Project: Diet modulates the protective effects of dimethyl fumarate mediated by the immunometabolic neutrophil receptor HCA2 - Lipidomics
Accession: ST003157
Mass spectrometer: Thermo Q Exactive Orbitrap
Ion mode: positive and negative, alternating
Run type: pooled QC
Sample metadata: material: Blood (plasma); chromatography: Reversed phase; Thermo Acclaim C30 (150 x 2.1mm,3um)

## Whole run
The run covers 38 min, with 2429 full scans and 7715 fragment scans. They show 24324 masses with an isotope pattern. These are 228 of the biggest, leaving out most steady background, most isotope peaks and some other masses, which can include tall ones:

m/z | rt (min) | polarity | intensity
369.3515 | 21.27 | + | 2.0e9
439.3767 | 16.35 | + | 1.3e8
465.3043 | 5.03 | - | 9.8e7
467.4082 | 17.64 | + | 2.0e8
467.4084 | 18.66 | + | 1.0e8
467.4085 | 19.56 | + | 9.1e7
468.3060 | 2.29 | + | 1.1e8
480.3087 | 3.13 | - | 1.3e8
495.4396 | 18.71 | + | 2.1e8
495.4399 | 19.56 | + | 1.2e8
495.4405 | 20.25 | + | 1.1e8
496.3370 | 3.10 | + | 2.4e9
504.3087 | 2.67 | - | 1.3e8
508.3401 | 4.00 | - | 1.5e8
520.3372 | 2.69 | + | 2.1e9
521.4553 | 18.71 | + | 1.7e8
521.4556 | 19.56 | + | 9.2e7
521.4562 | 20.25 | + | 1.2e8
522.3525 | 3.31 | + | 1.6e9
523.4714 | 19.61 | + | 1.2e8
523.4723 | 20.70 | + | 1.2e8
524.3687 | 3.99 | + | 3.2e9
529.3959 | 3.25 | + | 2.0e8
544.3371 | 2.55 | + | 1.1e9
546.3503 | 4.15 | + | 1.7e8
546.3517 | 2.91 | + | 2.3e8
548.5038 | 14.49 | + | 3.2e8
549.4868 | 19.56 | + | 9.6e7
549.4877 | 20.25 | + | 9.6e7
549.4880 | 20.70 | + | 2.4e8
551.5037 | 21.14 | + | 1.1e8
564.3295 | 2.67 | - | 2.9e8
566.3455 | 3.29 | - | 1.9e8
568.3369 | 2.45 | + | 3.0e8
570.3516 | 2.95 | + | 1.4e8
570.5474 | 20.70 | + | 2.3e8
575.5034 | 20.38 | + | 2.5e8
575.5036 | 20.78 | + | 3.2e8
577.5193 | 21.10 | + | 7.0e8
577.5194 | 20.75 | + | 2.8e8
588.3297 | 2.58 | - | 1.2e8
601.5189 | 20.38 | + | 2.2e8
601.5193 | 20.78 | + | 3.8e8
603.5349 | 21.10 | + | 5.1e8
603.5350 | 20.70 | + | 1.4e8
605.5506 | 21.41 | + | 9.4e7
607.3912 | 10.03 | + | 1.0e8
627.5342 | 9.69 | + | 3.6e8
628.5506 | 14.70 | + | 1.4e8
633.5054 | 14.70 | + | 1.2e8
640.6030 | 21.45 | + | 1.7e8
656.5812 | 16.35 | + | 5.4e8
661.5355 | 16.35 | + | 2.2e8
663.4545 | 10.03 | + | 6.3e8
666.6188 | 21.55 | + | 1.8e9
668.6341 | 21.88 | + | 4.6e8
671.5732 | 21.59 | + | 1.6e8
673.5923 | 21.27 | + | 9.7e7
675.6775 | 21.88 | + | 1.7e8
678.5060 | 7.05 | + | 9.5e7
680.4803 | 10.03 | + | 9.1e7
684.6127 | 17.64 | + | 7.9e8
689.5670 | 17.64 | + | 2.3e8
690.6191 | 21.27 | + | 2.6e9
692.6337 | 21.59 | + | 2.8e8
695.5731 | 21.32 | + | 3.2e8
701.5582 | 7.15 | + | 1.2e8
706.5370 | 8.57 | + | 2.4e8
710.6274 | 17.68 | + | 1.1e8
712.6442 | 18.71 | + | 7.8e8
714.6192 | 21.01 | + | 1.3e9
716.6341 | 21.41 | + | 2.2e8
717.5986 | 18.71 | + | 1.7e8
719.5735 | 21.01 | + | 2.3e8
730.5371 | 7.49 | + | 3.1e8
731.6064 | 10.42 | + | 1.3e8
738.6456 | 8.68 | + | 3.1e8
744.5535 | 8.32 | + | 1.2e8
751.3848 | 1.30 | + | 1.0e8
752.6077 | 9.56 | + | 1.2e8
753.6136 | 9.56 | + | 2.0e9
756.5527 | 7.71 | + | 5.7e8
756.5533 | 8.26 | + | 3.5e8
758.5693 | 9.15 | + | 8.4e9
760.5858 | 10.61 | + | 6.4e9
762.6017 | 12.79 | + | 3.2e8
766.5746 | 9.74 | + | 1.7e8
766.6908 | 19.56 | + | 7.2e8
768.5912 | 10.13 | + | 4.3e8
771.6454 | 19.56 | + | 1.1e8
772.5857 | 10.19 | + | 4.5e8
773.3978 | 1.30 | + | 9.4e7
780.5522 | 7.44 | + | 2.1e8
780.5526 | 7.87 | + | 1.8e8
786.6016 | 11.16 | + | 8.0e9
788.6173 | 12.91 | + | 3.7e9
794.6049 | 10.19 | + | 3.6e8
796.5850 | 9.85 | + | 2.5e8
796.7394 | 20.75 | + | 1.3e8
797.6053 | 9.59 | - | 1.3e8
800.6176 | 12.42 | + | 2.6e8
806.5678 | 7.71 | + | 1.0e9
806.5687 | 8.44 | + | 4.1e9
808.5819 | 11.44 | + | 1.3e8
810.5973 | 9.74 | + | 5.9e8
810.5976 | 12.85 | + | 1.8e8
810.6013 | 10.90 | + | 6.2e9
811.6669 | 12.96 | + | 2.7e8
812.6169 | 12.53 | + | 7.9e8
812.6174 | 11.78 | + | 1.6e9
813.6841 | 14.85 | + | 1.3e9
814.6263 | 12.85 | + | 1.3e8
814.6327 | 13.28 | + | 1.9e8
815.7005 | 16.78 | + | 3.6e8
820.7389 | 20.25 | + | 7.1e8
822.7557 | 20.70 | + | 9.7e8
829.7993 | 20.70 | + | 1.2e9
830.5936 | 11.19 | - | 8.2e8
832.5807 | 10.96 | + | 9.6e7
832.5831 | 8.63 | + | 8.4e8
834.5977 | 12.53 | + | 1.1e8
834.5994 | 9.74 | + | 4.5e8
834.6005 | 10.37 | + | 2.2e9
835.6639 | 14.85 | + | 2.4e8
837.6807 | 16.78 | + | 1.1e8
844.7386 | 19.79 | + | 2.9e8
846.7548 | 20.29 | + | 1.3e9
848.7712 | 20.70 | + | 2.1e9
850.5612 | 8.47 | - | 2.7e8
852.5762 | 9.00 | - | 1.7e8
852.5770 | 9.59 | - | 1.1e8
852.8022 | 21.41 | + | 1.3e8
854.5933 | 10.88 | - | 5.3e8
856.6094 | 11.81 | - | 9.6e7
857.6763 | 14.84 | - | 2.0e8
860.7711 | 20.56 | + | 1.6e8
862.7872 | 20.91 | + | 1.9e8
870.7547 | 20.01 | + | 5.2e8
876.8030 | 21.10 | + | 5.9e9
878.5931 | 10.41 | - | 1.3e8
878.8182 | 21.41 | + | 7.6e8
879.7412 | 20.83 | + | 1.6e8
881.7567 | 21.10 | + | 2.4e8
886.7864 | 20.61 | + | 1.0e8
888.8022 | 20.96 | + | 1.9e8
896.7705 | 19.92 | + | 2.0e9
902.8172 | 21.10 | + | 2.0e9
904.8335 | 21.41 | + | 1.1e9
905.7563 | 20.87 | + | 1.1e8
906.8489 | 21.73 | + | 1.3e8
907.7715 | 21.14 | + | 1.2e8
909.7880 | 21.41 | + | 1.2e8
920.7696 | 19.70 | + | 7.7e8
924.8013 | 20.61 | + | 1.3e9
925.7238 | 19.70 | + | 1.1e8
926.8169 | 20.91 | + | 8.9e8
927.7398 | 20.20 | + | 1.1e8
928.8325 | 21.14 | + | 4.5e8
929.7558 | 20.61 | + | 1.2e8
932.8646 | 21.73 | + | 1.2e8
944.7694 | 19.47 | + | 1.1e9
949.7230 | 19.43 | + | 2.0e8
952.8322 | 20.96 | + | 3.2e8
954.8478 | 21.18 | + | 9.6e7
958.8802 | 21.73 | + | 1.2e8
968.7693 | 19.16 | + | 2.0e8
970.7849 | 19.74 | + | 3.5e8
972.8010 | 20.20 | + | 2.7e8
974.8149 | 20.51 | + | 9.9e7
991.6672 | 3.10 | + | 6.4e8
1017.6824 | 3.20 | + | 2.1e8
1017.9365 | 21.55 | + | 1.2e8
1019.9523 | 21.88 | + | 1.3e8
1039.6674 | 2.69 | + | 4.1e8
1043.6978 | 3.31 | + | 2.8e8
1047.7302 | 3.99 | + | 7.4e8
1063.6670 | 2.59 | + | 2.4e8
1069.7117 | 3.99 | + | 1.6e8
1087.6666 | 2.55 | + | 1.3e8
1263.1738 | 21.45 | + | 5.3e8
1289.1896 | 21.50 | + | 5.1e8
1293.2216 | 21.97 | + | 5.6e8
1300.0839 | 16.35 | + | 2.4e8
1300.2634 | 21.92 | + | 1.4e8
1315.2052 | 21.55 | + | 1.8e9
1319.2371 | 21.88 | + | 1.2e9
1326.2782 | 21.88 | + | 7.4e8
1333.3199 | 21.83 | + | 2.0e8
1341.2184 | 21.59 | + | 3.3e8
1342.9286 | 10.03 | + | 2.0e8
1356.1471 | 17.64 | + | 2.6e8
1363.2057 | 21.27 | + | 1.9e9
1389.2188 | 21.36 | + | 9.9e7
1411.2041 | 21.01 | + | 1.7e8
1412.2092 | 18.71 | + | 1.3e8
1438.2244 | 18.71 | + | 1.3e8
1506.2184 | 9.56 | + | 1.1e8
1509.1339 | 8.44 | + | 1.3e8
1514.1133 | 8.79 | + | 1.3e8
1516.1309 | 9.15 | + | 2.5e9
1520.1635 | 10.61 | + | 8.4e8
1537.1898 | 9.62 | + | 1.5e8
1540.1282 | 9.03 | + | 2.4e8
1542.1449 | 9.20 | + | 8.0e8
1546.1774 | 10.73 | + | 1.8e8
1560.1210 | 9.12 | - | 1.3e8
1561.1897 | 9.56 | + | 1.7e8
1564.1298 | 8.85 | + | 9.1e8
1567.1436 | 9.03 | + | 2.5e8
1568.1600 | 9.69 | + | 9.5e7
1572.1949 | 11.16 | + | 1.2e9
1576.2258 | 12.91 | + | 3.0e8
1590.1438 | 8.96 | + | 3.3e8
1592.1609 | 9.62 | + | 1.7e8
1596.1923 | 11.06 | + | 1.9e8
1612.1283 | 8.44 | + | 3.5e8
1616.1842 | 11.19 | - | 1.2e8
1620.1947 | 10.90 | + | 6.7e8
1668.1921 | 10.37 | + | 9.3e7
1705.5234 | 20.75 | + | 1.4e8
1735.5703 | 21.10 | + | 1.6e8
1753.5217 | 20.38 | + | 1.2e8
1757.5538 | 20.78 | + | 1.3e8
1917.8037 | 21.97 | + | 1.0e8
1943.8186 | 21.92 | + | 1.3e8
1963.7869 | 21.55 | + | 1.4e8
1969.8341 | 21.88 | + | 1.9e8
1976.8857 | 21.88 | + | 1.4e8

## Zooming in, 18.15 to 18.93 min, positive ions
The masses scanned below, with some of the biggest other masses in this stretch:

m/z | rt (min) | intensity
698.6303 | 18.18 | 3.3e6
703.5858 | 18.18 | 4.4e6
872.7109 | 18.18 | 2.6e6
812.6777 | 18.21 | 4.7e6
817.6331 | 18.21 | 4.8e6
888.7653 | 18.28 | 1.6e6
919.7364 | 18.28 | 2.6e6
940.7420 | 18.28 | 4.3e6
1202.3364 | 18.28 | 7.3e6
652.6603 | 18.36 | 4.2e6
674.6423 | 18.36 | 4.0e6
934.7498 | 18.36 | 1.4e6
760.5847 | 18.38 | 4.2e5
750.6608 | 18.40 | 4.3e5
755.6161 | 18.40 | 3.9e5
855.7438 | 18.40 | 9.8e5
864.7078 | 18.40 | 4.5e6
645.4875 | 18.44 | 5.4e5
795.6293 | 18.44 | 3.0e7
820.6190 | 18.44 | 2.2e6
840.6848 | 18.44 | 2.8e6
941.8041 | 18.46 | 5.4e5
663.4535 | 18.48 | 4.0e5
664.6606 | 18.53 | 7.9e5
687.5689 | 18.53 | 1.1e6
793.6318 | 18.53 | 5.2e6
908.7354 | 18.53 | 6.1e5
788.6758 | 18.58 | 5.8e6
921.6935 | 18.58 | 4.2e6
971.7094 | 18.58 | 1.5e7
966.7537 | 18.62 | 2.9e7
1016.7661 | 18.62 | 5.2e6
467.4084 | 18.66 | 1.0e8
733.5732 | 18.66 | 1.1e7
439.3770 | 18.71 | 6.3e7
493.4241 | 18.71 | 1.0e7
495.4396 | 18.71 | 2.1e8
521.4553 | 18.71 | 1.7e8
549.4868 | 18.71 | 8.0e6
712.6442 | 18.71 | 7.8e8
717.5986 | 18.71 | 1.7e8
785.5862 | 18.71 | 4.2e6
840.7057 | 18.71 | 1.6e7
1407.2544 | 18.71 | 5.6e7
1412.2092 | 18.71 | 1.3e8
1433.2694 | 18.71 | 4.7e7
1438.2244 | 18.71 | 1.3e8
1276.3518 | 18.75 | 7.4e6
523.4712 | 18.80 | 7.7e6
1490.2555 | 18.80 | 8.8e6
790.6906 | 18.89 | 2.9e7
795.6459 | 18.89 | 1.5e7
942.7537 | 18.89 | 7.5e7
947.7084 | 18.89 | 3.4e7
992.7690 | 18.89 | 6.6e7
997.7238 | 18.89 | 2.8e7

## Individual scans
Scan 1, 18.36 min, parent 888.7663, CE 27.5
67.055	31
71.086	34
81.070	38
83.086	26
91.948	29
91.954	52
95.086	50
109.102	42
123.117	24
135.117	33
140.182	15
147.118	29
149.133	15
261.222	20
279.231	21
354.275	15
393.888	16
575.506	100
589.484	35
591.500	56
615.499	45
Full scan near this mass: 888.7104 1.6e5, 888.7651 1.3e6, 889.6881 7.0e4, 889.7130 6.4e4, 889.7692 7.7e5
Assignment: C55H102NO7+; most likely C55H98O7 as [M+NH4]+. No structure assigned. (p = 0.98).
Annotated peaks:
- 615.499 C39H67O5+
- 591.500 C37H67O5+
- 589.484 C37H65O5+
- 575.506 C37H67O4+
- 279.231 C18H31O2+
- 261.222 C18H29O+
- 149.133 C11H17+
- 147.118 C11H15+
- 135.117 C10H15+
- 123.117 C9H15+
- 109.102 C8H13+
- 95.086 C7H11+
- 83.086 C6H11+
- 81.070 C6H9+
- 71.086 C5H11+
- 67.055 C5H7+

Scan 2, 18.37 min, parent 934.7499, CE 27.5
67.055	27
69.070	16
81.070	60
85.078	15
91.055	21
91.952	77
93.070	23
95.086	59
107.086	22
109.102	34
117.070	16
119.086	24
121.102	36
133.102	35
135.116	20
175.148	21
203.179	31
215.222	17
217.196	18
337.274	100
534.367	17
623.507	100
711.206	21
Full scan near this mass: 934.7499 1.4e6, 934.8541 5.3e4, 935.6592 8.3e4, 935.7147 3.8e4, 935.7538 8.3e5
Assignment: Composition C57H101NNaO7+; not identified further. Another ion of the same compound would help confirm this. (p = 0.92).
Annotated peaks:
- 534.367 C33H51NaO4+•
- 217.196 C16H25+
- 175.148 C13H19+
- 135.116 C10H15+
- 133.102 C10H13+
- 121.102 C9H13+
- 119.086 C9H11+
- 117.070 C9H9+
- 109.102 C8H13+
- 107.086 C8H11+
- 95.086 C7H11+
- 93.070 C7H9+
- 91.055 C7H7+
- 81.070 C6H9+
- 69.070 C5H9+
- 67.055 C5H7+

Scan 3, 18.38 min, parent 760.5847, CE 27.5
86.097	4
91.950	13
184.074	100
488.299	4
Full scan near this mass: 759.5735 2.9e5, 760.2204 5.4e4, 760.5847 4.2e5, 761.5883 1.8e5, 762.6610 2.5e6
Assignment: Probably PC 34:1, C42H82NO8P, as [M+H]+. (p = 0.86).
Annotated peaks:
- 184.074 C5H15NO4P+
- 86.097 C5H12N+

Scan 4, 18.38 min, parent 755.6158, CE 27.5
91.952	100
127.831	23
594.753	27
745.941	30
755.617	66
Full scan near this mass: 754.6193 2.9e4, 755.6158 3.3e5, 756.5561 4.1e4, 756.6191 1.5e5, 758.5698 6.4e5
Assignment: Composition C46H84NaO6+; not identified further. Another ion of the same compound would help confirm this. Some main peaks are unassigned, so the spectrum may be mixed.

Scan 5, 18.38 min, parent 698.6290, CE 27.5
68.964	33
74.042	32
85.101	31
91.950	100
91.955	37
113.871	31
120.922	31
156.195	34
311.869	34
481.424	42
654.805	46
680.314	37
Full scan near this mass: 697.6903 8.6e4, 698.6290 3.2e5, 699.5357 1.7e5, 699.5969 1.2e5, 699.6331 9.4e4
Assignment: Best ion formula, uncertain: C42H84NO6+. Some main peaks are unassigned, so the spectrum may be mixed.

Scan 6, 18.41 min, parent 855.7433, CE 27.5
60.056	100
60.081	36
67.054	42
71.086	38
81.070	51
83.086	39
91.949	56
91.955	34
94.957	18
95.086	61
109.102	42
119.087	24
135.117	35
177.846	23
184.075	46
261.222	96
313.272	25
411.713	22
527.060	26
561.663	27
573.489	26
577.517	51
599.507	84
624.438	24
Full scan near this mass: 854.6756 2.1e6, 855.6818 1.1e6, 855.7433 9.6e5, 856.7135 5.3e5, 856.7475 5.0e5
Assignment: Low-mass fragments fit 135.117 C10H15+, 119.087 C9H11+, 109.102 C8H13+, 95.086 C7H11+, 83.086 C6H11+, 81.070 C6H9+, 71.086 C5H11+, 67.054 C5H7+, 60.081 C3H10N+. No confident formula. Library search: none. The spectrum may be mixed.

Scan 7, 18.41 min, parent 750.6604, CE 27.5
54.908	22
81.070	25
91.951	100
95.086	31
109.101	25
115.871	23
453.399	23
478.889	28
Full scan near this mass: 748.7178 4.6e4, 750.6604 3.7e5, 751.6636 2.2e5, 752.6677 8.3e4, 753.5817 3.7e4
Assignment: Best ion formula, uncertain: C46H88NO6+. Some main peaks are unassigned, so the spectrum may be mixed.

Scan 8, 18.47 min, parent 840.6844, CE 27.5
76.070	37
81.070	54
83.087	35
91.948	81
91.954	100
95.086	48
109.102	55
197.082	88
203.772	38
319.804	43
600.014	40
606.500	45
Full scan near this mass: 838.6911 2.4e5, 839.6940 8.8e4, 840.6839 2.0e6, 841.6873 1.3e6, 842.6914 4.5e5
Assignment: Best ion formula, uncertain: C49H95NO7P+. Some main peaks are unassigned, so the spectrum may be mixed.

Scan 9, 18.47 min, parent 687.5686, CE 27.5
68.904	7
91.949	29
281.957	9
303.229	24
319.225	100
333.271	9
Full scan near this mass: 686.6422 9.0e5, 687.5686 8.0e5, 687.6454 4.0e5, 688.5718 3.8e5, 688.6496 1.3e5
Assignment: Probably CE 18:2;O, C45H76O3, as [M+Na]+. (p = 0.83).
Annotated peaks:
- 319.225 C18H32NaO3+
- 303.229 C18H32NaO2+

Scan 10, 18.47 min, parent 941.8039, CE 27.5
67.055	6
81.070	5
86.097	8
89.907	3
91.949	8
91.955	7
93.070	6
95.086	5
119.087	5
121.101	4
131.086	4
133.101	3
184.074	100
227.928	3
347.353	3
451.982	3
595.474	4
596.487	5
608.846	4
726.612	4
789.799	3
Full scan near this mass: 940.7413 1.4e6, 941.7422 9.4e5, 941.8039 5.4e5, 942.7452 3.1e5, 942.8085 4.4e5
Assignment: Low-mass fragments fit 93.070 C7H9+, 86.097 C5H12N+, 81.070 C6H9+, 67.055 C5H7+. No confident formula. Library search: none. The spectrum may be mixed.

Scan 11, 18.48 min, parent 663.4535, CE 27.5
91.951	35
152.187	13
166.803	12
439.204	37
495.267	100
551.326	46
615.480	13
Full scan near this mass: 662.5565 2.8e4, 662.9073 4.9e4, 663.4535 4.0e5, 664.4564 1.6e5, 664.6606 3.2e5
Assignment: [M+H]+ of C42H63O4P; probably Tris(2,4-di-tert-butylphenyl)phosphate, CC(C)(C)c1ccc(OP(=O)(Oc2ccc(C(C)(C)C)cc2C(C)(C)C)Oc2ccc(C(C)(C)C)cc2C(C)(C)C)c(C(C)(C)C)c1 or a near isomer. (p = 0.86).
Ranked candidates for C42H63O4P [M+H]+:
- 0.38 Tris(2,4-di-tert-butylphenyl)phosphate, CC(C)(C)c1ccc(OP(=O)(Oc2ccc(C(C)(C)C)cc2C(C)(C)C)Oc2ccc(C(C)(C)C)cc2C(C)(C)C)c(C(C)(C)C)c1
- 0.04 tris(3,5-ditert-butylphenyl) phosphate, CC(C)(C)c1cc(OP(=O)(Oc2cc(C(C)(C)C)cc(C(C)(C)C)c2)Oc2cc(C(C)(C)C)cc(C(C)(C)C)c2)cc(C(C)(C)C)c1
- 0.58 none of these
Annotated peaks:
- 495.267 C30H40O4P+ loss of C12H24
- 439.204 C26H32O4P+

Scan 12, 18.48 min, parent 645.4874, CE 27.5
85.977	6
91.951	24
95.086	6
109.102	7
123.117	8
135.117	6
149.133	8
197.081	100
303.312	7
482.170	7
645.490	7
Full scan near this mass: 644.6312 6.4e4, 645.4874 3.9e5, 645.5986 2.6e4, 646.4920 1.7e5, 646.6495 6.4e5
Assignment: Low-mass fragments fit 149.133 C11H17+, 135.117 C10H15+, 123.117 C9H15+, 109.102 C8H13+, 95.086 C7H11+. No confident formula. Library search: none.

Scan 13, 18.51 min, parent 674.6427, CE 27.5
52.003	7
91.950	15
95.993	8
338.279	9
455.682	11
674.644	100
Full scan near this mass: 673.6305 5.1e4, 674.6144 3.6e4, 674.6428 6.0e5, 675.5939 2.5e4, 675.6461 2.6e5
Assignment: Composition C42H85NNaO3+; not identified further. Another ion of the same compound would help confirm this.

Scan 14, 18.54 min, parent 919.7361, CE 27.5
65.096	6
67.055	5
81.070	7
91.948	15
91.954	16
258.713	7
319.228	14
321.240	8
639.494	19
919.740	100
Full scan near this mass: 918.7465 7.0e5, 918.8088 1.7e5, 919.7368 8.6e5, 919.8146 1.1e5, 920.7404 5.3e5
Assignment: Best ion formula, uncertain: C57H100NaO7+.
Annotated peaks:
- 919.740 precursor
- 639.494 C39H68NaO5+
- 321.240 C18H34NaO3+
- 319.228 C20H31O3+
- 81.070 C6H9+
- 67.055 C5H7+

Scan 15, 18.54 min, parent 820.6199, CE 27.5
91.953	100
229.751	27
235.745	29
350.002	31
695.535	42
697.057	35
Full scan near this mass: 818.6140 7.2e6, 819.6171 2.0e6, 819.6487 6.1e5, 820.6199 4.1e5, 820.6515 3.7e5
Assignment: Best ion formula, uncertain: C46H88NNaO7P+. Another ion of the same compound would help confirm this.

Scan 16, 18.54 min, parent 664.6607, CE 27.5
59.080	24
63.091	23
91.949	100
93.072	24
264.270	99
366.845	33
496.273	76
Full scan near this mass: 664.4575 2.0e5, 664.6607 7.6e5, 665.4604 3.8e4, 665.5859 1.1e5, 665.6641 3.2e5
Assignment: Best ion formula, uncertain: C43H86NO3+. Some main peaks are unassigned, so the spectrum may be mixed.

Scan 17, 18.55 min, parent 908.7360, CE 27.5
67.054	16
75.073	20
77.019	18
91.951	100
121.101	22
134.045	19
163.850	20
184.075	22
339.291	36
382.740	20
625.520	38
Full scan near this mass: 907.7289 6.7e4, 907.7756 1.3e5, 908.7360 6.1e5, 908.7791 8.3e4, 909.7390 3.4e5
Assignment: Low-mass fragments fit 121.101 C9H13+, 67.054 C5H7+. No confident formula. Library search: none.

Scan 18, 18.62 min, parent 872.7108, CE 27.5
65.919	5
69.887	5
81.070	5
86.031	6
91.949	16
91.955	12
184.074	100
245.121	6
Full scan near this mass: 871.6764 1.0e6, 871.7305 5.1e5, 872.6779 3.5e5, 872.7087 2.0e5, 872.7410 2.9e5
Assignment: C50H99NO8P+; most likely C50H98NO8P as [M+H]+. No structure assigned. (p = 0.80) The spectrum may be mixed.
Annotated peaks:
- 184.074 C5H15NO4P+
- 81.070 C6H9+

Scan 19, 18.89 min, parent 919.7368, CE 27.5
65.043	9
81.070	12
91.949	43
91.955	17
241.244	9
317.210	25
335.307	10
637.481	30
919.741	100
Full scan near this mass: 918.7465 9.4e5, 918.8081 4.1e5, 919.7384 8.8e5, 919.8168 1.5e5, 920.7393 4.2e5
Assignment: Composition C57H100NaO7+; not identified further. This scan alone may not settle the call.

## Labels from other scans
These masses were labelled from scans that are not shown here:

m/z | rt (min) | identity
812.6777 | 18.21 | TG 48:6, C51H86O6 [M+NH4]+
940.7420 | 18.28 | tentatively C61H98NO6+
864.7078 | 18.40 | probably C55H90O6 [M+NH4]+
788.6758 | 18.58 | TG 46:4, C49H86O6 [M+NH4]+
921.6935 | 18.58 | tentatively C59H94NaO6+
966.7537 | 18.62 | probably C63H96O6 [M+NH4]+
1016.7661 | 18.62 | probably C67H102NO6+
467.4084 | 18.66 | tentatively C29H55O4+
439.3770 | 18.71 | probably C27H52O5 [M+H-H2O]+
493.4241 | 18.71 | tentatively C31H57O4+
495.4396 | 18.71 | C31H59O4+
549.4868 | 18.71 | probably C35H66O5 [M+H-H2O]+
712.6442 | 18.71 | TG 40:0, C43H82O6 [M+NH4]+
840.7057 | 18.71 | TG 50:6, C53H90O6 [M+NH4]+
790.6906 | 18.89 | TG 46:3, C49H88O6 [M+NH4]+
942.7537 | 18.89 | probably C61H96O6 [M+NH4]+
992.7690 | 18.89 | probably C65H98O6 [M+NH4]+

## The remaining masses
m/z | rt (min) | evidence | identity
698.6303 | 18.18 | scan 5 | tentatively C42H84NO6+ (the spectrum may be mixed)
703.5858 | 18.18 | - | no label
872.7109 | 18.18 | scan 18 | probably C50H98NO8P [M+H]+ (the spectrum may be mixed)
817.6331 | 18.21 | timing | probably [M+Na]+ of the molecule that gives 812.6777 (TG 48:6)
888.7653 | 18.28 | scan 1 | probably C55H98O7 [M+NH4]+
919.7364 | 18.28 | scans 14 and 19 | tentatively C57H100NaO7+
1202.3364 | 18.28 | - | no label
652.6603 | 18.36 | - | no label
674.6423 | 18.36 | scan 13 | probably C42H85NNaO3+
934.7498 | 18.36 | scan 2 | probably C57H101NNaO7+
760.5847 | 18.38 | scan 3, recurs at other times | likely PC 34:1, C42H82NO8P [M+H]+ (perhaps background, or a peak's tail)
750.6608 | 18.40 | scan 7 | tentatively C46H88NO6+ (the spectrum may be mixed)
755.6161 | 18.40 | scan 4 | probably C46H84NaO6+ (the spectrum may be mixed)
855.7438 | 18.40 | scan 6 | no label
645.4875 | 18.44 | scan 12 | no label
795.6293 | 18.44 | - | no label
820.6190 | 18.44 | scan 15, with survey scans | probably an isotope peak of 817.6102, and not the ion that its scan alone suggests
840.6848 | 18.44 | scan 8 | tentatively C49H95NO7P+ (the spectrum may be mixed)
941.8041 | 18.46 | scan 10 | no label
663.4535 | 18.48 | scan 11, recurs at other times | likely Tris(2,4-di-tert-butylphenyl)phosphate or an isomer, C42H63O4P [M+H]+, usually a lab contaminant (perhaps background, or a peak's tail)
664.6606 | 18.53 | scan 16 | tentatively C43H86NO3+ (the spectrum may be mixed)
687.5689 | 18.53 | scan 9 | likely CE 18:2;O, C45H76O3 [M+Na]+
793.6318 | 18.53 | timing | probably [M+Na]+ of the molecule that gives 788.6758 (TG 46:4)
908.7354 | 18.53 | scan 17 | no label
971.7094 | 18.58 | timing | probably [M+Na]+ of the molecule that gives 966.7537 (C63H96O6)
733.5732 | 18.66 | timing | probably [M+K]+ of the molecule that gives 712.6442 (TG 40:0)
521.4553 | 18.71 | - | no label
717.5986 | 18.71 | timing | probably [M+Na]+ of the molecule that gives 712.6442 (TG 40:0)
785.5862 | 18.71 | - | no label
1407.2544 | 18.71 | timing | probably [2M+NH4]+ of the molecule that gives 712.6442 (TG 40:0)
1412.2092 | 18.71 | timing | probably [2M+Na]+ of the molecule that gives 712.6442 (TG 40:0)
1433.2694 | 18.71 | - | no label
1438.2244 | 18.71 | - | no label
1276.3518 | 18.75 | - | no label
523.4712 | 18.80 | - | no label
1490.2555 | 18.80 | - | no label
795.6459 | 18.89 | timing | probably [M+Na]+ of the molecule that gives 790.6906 (TG 46:3)
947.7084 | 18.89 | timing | probably [M+Na]+ of the molecule that gives 942.7537 (C61H96O6)
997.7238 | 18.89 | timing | probably [M+Na]+ of the molecule that gives 992.7690 (C65H98O6)

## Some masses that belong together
- At 18.21 min, 2 masses probably come from one molecule, TG 48:6 (C51H86O6): 812.6777 [M+NH4]+ and 817.6331 [M+Na]+.
- At 18.58 min, 2 masses probably come from one molecule, TG 46:4 (C49H86O6): 788.6758 [M+NH4]+ and 793.6318 [M+Na]+.
- At 18.62 min, 2 masses probably come from one molecule, C63H96O6: 966.7537 [M+NH4]+ and 971.7094 [M+Na]+.
- At 18.71 min, 5 masses probably come from one molecule, TG 40:0 (C43H82O6): 712.6442 [M+NH4]+, 717.5986 [M+Na]+, 733.5732 [M+K]+, 1412.2092 [2M+Na]+ and 1407.2544 [2M+NH4]+.
- At 18.89 min, 2 masses probably come from one molecule, TG 46:3 (C49H88O6): 790.6906 [M+NH4]+ and 795.6459 [M+Na]+.
- At 18.89 min, 2 masses probably come from one molecule, C61H96O6: 942.7537 [M+NH4]+ and 947.7084 [M+Na]+.
- At 18.89 min, 2 masses probably come from one molecule, C65H98O6: 992.7690 [M+NH4]+ and 997.7238 [M+Na]+.